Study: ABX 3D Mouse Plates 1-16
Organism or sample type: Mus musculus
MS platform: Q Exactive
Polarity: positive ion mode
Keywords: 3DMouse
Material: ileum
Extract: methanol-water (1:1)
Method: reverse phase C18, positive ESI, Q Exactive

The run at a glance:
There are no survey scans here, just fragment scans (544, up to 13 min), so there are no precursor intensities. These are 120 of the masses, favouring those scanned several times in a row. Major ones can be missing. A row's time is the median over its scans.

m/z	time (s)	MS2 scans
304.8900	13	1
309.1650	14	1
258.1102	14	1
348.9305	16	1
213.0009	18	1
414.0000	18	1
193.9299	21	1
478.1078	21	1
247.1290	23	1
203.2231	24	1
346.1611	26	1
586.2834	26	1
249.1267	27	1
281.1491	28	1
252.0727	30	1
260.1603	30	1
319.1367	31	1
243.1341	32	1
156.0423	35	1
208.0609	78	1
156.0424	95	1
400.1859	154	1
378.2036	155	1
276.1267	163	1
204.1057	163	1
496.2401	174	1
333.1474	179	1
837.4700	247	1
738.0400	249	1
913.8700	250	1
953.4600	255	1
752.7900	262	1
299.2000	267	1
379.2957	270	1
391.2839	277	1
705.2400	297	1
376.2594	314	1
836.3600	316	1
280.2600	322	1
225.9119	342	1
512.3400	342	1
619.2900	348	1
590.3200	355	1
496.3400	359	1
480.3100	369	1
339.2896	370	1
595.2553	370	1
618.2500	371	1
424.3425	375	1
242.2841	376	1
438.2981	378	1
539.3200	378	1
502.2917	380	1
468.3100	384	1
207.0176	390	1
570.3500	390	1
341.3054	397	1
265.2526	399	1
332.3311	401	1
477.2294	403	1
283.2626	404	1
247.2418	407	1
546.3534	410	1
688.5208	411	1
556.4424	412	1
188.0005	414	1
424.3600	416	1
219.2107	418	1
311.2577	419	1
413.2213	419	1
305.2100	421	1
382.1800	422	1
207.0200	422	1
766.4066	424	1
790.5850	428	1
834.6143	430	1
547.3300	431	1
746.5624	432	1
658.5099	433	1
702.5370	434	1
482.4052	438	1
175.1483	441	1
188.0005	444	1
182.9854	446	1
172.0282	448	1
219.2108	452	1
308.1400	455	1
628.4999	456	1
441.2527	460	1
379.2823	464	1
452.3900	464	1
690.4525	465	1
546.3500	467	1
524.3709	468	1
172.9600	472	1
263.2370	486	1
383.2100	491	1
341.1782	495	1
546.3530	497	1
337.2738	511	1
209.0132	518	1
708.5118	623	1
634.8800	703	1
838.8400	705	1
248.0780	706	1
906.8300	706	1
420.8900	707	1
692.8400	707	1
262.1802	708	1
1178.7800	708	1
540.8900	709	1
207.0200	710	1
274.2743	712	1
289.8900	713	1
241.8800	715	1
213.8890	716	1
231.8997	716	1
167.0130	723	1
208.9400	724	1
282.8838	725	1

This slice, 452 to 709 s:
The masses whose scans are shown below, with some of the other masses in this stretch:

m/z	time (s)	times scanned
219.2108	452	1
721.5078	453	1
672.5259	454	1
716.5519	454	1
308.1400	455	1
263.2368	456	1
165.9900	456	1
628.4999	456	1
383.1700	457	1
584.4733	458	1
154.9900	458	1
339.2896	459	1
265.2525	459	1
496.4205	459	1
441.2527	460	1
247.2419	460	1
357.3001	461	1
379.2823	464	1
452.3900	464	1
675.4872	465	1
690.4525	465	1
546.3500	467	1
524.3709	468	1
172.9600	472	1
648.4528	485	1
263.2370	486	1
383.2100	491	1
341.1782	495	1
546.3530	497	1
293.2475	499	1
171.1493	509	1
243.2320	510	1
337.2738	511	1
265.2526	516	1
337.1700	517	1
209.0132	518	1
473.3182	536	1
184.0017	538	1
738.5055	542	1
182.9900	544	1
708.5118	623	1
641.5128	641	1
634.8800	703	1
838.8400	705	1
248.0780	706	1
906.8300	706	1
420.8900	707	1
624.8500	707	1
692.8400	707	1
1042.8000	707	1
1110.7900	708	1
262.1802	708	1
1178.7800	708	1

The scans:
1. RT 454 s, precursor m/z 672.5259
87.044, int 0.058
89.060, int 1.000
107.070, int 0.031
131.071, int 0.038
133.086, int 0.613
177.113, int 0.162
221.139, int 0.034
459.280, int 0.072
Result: C34H74NO11+; most likely C34H70O11 as [M+NH4]+. No structure assigned. (p = 0.92). Likely class: Organooxygen compounds.
Candidates for C34H70O11 [M+NH4]+, with the chance of each: CCCCCCCCCCCCCCOCCOCCOCCOCCOCCOCCOCCOCCOCCOCCO 0.28 | CCCCCCCCCCCCC(C)OCCOCCOCCOCCOCCOCCOCCOCCOCCOCCO (in silico) 0.05 | something else 0.67
Assigned peaks: 87.044 C4H7O2+ | 89.060 C4H9O2+ | 133.086 C6H13O3+ | 177.113 C8H17O4+ | 459.280 C20H43O11+

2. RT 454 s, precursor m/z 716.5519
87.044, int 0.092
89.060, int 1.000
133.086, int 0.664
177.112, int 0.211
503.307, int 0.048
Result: C36H78NO12+; most likely C36H74O12 as [M+NH4]+. No structure assigned. (p = 0.77). Likely class: Organooxygen compounds.
Candidates for C36H74O12 [M+NH4]+, with the chance of each: CCCCCCCCCCCCCCOCCOCCOCCOCCOCCOCCOCCOCCOCCOCCOCCO 0.46 | something else 0.54
Assigned peaks: 87.044 C4H7O2+ | 89.060 C4H9O2+ | 133.086 C6H13O3+ | 177.112 C8H17O4+ | 503.307 C22H47O12+

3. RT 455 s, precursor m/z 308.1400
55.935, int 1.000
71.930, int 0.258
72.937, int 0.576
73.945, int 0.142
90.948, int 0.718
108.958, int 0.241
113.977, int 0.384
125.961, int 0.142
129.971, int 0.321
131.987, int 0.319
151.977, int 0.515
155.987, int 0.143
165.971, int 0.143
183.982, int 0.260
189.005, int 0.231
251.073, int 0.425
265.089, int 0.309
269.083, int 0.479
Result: Reads as iron adduct ion (FeC12H27N3ONa+). (p = 0.89)

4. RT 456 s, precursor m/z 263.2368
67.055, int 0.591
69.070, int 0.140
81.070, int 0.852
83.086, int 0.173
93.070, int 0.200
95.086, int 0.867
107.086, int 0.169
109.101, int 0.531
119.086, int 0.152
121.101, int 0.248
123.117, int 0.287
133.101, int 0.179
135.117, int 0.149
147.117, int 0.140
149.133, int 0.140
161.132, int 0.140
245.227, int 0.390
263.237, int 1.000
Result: Composition C18H31O+; not identified further. (p = 1.00). Likely class: Fatty Acyls.
Assigned peaks: 67.055 C5H7+ | 69.070 C5H9+ | 81.070 C6H9+ | 83.086 C6H11+ | 93.070 C7H9+ | 95.086 C7H11+ | 107.086 C8H11+ | 109.101 C8H13+ | 119.086 C9H11+ | 121.101 C9H13+ | 123.117 C9H15+ | 133.101 C10H13+ | 135.117 C10H15+ | 147.117 C11H15+ | 149.133 C11H17+ | 161.132 C12H17+ | 245.227 C18H29+ (loss of H2O) | 263.237 precursor

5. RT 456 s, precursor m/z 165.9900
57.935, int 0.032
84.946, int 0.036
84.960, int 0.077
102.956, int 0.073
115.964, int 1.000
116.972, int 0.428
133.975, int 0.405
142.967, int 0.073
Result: Reads as inorganic or metal-containing ion. (p = 0.80)

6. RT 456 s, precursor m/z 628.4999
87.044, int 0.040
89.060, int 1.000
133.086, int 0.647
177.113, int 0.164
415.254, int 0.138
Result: Tentatively CCCCCCCCCCCCCCOCCOCCOCCOCCOCCOCCOCCOCCOCCO or a related isomer (C32H66O10, [M+NH4]+). (p = 0.66). Likely class: Organooxygen compounds.
Assigned peaks: 87.044 C4H7O2+ | 89.060 C4H9O2+ | 133.086 C6H13O3+ | 177.113 C8H17O4+ | 415.254 C18H39O10+

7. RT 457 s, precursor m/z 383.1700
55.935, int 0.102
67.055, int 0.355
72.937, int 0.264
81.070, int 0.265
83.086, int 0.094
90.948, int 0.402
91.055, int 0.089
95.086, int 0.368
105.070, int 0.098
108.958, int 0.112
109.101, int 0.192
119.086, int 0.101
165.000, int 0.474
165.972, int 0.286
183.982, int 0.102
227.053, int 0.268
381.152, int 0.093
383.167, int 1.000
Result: Reads as iron adduct ion (FeC13H33N3O6+). This scan alone may not settle the call. (p = 0.80)

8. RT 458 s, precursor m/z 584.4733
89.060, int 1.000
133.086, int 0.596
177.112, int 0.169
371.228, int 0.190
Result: Tentatively CCCCCCCCCCCCCCOCCOCCOCCOCCOCCOCCOCCOCCO or a related isomer (C30H62O9, [M+NH4]+). (p = 0.60). Likely class: Organooxygen compounds.
Assigned peaks: 89.060 C4H9O2+ | 133.086 C6H13O3+ | 177.112 C8H17O4+ | 371.228 C16H35O9+

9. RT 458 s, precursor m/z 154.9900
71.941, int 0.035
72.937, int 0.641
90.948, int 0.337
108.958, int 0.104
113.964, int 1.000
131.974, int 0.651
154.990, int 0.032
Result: Reads as inorganic or metal-containing ion. (p = 0.80)

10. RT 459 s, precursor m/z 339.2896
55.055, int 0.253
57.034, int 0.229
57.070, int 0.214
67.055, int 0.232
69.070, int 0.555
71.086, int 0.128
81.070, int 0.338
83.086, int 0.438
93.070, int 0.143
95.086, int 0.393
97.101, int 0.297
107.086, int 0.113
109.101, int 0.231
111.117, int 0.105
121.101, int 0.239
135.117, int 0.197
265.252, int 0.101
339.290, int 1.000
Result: Composition C21H39O3+; not identified further. (p = 1.00). Likely class: Glycerolipids.
Assigned peaks: 55.055 C4H7+ | 57.034 C3H5O+ | 57.070 C4H9+ | 67.055 C5H7+ | 69.070 C5H9+ | 71.086 C5H11+ | 81.070 C6H9+ | 83.086 C6H11+ | 93.070 C7H9+ | 95.086 C7H11+ | 97.101 C7H13+ | 107.086 C8H11+ | 109.101 C8H13+ | 111.117 C8H15+ | 121.101 C9H13+ | 135.117 C10H15+ | 265.252 C18H33O+ (loss of C3H6O2) | 339.290 precursor

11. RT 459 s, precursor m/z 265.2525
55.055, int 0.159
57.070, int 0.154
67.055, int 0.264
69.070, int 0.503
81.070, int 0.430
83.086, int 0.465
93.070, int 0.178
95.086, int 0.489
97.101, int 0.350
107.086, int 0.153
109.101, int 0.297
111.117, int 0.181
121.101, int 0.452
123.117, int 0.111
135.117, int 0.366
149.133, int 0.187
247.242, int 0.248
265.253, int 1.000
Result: Composition C18H33O+; not identified further. (p = 1.00). Likely class: Fatty Acyls.
Assigned peaks: 55.055 C4H7+ | 57.070 C4H9+ | 67.055 C5H7+ | 69.070 C5H9+ | 81.070 C6H9+ | 83.086 C6H11+ | 93.070 C7H9+ | 95.086 C7H11+ | 97.101 C7H13+ | 107.086 C8H11+ | 109.101 C8H13+ | 111.117 C8H15+ | 121.101 C9H13+ | 123.117 C9H15+ | 135.117 C10H15+ | 149.133 C11H17+ | 247.242 C18H31+ (loss of H2O) | 265.253 precursor

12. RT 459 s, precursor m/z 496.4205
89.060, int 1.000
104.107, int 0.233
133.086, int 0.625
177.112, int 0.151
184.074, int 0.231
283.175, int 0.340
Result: Best ion formula, uncertain: C26H58NO7+. This scan alone may not settle the call. (p = 0.90).
Assigned peaks: 283.175 C12H27O7+

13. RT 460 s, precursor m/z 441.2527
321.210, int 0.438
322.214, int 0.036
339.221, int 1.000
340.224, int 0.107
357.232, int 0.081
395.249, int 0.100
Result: Losses from the precursor: CH2O2 to 395.249. Tentative formulas, best first: C21H37N4O4S+ 0.50; C20H43O6P2+ 0.27. The first would be C21H36N4O4S as [M+H]+. Under C21H37N4O4S+: fragment formulas: 395.249 C20H35N4O2S+, 357.232 C17H33N4O2S+, 339.221 C17H31N4OS+. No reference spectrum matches.

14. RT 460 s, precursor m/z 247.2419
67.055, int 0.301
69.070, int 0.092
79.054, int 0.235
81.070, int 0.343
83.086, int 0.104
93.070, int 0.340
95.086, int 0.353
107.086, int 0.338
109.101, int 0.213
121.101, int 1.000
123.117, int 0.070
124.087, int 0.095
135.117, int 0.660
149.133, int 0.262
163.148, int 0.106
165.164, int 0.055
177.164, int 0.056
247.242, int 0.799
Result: Composition C18H31+; not identified further. (p = 1.00).
Assigned peaks: 67.055 C5H7+ | 69.070 C5H9+ | 79.054 C6H7+ | 81.070 C6H9+ | 83.086 C6H11+ | 93.070 C7H9+ | 95.086 C7H11+ | 107.086 C8H11+ | 109.101 C8H13+ | 121.101 C9H13+ | 123.117 C9H15+ | 135.117 C10H15+ | 149.133 C11H17+ (loss of C7H14) | 163.148 C12H19+ (loss of C6H12) | 165.164 C12H21+ (loss of C6H10) | 177.164 C13H21+ (loss of C5H10) | 247.242 precursor

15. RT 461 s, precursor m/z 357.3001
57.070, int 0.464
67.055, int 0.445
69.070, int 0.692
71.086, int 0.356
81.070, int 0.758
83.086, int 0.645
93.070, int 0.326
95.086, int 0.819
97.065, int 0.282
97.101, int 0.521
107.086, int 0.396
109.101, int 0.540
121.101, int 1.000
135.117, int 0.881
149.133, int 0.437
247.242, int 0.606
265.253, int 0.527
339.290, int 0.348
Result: Tentatively the lipid MG 18:1 (C21H40O4, [M+H]+). (p = 0.51).
Assigned peaks: 57.070 C4H9+ | 67.055 C5H7+ | 69.070 C5H9+ | 71.086 C5H11+ | 81.070 C6H9+ | 83.086 C6H11+ | 93.070 C7H9+ | 95.086 C7H11+ | 97.065 C6H9O+ | 97.101 C7H13+ | 107.086 C8H11+ | 109.101 C8H13+ | 121.101 C9H13+ | 135.117 C10H15+ | 149.133 C11H17+ | 247.242 C18H31+ | 265.253 C18H33O+ (loss of C3H8O3) | 339.290 C21H39O3+ (loss of H2O)

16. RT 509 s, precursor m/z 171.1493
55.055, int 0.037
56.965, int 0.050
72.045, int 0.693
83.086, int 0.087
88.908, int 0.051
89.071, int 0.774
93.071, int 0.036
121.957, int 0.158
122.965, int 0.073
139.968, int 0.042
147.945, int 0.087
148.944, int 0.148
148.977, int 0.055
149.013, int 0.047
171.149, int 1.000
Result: C9H19N2O+; most likely C9H18N2O as [M+H]+. No structure assigned. (p = 0.98).
Candidates for C9H18N2O [M+H]+, with the chance of each: 3-Cyclohexyl-1,1-dimethylurea, CN(C)C(=O)NC1CCCCC1 0.49 | something else 0.51
Assigned peaks: 55.055 C4H7+ | 72.045 C3H6NO+ (loss of C6H13N) | 83.086 C6H11+ (loss of C3H8N2O) | 89.071 C3H9N2O+ (loss of C6H10) | 93.071 C7H9+ | 171.149 precursor

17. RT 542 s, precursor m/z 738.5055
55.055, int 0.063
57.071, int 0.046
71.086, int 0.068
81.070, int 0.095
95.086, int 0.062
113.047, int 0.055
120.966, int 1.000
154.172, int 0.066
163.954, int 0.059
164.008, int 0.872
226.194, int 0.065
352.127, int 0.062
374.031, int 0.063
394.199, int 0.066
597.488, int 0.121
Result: Composition C39H74NNaO8P+; not identified further. Much of the strong signal is not assigned to this ion.

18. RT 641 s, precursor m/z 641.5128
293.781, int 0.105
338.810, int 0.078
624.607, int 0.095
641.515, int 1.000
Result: Composition C39H70NaO5+; not identified further. This scan alone may not settle the call.

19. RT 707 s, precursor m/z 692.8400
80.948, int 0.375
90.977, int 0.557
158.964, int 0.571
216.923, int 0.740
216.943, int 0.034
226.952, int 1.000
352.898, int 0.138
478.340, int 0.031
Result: Reads as inorganic or metal-containing ion. (p = 0.80)

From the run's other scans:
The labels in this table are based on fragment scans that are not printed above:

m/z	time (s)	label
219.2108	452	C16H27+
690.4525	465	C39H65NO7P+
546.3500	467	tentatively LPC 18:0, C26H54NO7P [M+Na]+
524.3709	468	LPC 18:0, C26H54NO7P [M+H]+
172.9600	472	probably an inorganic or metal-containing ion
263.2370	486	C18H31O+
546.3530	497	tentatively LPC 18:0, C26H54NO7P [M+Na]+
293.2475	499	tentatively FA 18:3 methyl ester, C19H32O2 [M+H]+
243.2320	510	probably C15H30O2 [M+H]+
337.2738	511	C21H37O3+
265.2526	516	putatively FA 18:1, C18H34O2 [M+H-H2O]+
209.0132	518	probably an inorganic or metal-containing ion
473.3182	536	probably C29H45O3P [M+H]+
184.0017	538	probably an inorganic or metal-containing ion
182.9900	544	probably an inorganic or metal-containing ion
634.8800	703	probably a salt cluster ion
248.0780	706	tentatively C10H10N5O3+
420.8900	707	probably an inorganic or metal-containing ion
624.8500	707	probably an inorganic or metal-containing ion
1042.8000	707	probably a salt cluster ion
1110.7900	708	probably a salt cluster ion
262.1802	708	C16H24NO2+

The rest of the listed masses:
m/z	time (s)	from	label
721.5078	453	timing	probably [M+Na]+ of the molecule that gives 716.5519 (C36H74O12)
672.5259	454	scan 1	probably C34H70O11 [M+NH4]+
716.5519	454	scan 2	probably C36H74O12 [M+NH4]+
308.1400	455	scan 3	probably an iron adduct ion
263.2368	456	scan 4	C18H31O+
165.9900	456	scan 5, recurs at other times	probably an inorganic or metal-containing ion (perhaps background, or a peak's tail)
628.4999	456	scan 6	tentatively CCCCCCCCCCCCCCOCCOCCOCCOCCOCCOCCOCCOCCOCCO or an isomer, C32H66O10 [M+NH4]+, usually a lab contaminant
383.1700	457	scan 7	probably an iron adduct ion
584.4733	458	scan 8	tentatively CCCCCCCCCCCCCCOCCOCCOCCOCCOCCOCCOCCOCCO or an isomer, C30H62O9 [M+NH4]+, usually a lab contaminant
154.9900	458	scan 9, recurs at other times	probably an inorganic or metal-containing ion (perhaps background, or a peak's tail)
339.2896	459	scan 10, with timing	probably [M+H-H2O]+ of the molecule that gives 357.3001 (tentatively MG 18:1)
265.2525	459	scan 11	C18H33O+
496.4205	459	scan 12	tentatively C26H58NO7+
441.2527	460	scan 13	unlabelled
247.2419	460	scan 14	C18H31+
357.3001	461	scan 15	tentatively MG 18:1, C21H40O4 [M+H]+
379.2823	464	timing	probably [M+Na]+ of the molecule that gives 357.3001 (tentatively MG 18:1)
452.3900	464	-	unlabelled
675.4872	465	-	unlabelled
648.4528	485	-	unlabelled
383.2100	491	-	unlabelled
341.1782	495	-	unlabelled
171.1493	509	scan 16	probably C9H18N2O [M+H]+
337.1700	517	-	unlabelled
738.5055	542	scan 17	probably C39H74NNaO8P+ (the spectrum may be mixed)
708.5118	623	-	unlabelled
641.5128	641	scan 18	probably C39H70NaO5+
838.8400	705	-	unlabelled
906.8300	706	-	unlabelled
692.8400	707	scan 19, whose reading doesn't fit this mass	unlabelled
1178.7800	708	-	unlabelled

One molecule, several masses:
- At 454 s, 2 masses probably come from one molecule, C36H74O12: 716.5519 [M+NH4]+ and 721.5078 [M+Na]+.
- At 461 s, 3 masses probably come from one molecule, tentatively MG 18:1 (C21H40O4): 357.3001 [M+H]+, 379.2823 [M+Na]+ and 339.2896 [M+H-H2O]+.